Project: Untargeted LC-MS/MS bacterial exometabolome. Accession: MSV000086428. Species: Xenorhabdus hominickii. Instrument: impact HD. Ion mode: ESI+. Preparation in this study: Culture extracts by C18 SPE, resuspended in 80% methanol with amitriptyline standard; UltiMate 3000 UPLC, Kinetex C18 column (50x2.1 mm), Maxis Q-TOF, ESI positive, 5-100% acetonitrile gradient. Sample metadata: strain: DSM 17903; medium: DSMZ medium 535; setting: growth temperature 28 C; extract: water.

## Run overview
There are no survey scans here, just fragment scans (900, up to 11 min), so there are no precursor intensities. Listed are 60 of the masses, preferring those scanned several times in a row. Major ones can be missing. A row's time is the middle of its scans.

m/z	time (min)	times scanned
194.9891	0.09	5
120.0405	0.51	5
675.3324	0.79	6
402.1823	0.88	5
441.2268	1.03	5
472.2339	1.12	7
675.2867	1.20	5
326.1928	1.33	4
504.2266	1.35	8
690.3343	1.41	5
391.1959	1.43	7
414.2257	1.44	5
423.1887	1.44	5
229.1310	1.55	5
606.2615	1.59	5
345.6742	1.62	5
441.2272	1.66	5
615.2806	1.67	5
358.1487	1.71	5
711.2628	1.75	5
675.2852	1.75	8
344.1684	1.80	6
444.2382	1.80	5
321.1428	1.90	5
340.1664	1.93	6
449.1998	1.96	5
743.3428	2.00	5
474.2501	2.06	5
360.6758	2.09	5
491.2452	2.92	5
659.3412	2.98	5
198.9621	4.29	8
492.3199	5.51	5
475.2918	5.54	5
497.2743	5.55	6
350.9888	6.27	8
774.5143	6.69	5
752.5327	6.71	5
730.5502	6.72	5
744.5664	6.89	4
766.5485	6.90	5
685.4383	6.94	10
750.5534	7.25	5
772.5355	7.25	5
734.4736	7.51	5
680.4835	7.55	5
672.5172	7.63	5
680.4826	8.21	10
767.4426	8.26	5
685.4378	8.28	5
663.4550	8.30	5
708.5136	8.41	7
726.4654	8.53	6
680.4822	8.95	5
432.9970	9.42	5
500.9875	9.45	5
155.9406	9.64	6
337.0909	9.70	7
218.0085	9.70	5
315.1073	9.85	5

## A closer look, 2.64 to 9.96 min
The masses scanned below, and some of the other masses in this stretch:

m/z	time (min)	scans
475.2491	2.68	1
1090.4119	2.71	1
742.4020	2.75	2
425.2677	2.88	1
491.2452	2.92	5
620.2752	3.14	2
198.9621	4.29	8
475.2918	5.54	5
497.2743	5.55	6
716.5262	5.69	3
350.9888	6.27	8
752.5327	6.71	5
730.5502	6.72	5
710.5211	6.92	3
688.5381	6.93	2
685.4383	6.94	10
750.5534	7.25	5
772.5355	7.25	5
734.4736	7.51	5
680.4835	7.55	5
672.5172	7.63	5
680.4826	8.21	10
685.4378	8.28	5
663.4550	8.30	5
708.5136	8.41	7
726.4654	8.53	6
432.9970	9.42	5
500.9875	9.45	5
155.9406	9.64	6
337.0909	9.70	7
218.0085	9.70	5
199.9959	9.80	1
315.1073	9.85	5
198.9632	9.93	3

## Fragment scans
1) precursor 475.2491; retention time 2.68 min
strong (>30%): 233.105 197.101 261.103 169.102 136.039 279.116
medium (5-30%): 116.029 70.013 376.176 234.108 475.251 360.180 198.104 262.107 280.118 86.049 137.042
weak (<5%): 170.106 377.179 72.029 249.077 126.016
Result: Tentative formulas, best first: C22H39N2O7S+ 0.09. Fragments with one fitting formula: 169.102 C13H13+.

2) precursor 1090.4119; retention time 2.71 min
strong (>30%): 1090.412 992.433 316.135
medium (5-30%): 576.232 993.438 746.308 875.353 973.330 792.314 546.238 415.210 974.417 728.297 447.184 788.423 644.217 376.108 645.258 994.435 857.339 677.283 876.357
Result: Mass differences fit H3PO4 to 992.433.

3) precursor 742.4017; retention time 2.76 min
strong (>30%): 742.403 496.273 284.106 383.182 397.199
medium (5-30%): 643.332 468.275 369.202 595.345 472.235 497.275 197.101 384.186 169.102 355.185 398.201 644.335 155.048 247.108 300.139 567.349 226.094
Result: Tentative formulas, best first: C37H60NO14+ 0.19. Fragments with one fitting formula: 169.102 C13H13+.

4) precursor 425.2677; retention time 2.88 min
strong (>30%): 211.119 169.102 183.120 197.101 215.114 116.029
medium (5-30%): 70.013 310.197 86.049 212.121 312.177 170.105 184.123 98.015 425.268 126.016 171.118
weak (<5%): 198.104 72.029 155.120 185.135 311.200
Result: Fragments with one fitting formula: 171.118 C13H15+, 169.102 C13H13+.

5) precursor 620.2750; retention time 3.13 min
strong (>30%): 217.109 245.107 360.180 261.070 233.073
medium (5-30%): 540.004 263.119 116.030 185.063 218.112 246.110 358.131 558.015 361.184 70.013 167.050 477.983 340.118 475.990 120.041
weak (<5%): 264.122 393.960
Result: Tentative formulas, best first: C28H46NO12S+ 0.19.

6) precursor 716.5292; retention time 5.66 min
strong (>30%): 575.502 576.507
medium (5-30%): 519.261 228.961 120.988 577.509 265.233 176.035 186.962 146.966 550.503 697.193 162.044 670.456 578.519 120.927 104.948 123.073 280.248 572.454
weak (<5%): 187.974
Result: Ion C39H75NO8P+, likely [M+H]+ of C39H74NO8P; structure open. Likely class: Glycerophospholipids.
Assigned peaks: 176.035 = C9H6NO3+ | 187.974 = C5H3NO5P+ | 550.503 = C38H64NO+ | 575.502 = C37H67O4+

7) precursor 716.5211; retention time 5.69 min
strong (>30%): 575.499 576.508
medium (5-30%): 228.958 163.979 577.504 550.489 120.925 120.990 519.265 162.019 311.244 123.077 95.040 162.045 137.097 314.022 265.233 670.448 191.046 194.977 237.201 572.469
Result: Level 3: PE 34:2 | C39H74NO8P | [M+H]+.
Assigned peaks: 137.097 = C9H13O+ | 191.046 = C7H12O4P+ | 572.469 = C36H62NO4+ | 575.499 = C37H67O4+ | 576.508 = C33H71NO4P+

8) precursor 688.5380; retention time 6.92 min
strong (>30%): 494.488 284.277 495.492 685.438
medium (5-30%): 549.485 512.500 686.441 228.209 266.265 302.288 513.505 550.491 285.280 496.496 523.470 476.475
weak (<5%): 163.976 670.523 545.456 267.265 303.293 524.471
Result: Ion C38H74NO9+, likely [M+H]+ of C38H73NO9; structure open.
Assigned peaks: 512.500 = C32H66NO3+ | 523.470 = C33H63O4+ | 549.485 = C35H65O4+ | 670.523 = C38H72NO8+ loss of H2O
Structure candidates for C38H73NO9 [M+H]+, most likely first: alpha-glucuronyl ceramide, CCCCCCCCCCCCCCCC(O)C(COC1OC(C(=O)O)C(O)C(O)C1O)NC(=O)CCCCCCCCCCCCC (48%) | CCCCCCCCCCCCCCCC(=O)NC(COC1OC(C(=O)O)C(O)C(O)C1O)C(O)CCCCCCCCCCCCC (22%) | other (30%)

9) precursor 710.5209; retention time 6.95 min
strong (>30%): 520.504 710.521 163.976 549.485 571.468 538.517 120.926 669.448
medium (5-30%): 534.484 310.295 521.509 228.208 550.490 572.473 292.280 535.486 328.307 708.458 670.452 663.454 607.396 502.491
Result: Appears at about the same time as scan 8, and together they fit one molecule, C38H73NO9, as [M+H]+ there and [M+Na]+ here. That would make the ion C38H73NNaO9+.
Assigned peaks: 534.484 = C32H65NNaO3+ | 538.517 = C34H68NO3+ | 710.521 = C38H73NNaO9+ (precursor)

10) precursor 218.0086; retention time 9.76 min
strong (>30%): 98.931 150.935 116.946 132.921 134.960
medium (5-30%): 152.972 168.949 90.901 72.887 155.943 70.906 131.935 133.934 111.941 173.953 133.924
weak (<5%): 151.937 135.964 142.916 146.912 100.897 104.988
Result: Likely inorganic or metal-containing ion.

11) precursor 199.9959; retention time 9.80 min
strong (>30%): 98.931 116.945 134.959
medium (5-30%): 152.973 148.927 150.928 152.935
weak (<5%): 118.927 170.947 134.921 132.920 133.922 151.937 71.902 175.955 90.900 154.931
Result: Likely inorganic or metal-containing ion.

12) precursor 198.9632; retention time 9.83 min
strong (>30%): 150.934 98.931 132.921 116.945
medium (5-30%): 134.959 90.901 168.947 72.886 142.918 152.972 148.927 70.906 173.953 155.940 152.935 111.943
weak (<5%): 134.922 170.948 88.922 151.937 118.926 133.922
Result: Likely inorganic or metal-containing ion.

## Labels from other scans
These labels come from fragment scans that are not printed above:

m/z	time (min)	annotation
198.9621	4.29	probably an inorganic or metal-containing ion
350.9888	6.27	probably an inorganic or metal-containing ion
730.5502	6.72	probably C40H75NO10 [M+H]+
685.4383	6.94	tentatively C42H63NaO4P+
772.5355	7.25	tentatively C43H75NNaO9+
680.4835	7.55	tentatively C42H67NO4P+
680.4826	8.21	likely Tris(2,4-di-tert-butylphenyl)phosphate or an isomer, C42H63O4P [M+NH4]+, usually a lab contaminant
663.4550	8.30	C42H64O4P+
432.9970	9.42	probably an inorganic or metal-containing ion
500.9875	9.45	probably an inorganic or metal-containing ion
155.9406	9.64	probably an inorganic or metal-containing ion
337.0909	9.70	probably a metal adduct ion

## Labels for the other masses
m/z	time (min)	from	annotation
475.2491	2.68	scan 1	unlabelled
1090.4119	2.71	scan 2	unlabelled
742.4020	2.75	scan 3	unlabelled
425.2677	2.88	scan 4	unlabelled
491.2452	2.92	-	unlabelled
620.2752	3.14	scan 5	unlabelled
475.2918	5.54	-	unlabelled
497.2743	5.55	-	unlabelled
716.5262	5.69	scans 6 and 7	PE 34:2, C39H74NO8P [M+H]+
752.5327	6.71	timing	probably [M+Na]+ of the molecule that gives 730.5502 (C40H75NO10)
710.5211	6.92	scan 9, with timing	probably [M+Na]+ of the molecule that gives 688.5381 (C38H73NO9)
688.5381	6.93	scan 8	probably C38H73NO9 [M+H]+
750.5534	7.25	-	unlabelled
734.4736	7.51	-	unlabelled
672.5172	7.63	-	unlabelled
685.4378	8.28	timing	probably [M+Na]+ of the molecule that gives 680.4826 (likely Tris(2,4-di-tert-butylphenyl)phosphate or an isomer), usually a lab contaminant
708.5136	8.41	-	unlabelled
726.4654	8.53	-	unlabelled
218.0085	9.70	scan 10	probably an inorganic or metal-containing ion
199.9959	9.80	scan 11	probably an inorganic or metal-containing ion
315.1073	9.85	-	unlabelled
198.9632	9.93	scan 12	probably an inorganic or metal-containing ion

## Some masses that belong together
- At 6.72 min, 2 masses probably come from one molecule, C40H75NO10: 730.5502 [M+H]+ and 752.5327 [M+Na]+.
- At 6.93 min, 2 masses probably come from one molecule, C38H73NO9: 688.5381 [M+H]+ and 710.5211 [M+Na]+.
- At 8.21 min, 2 masses probably come from one molecule, likely Tris(2,4-di-tert-butylphenyl)phosphate or an isomer (C42H63O4P), usually a lab contaminant: 680.4826 [M+NH4]+ and 685.4378 [M+Na]+.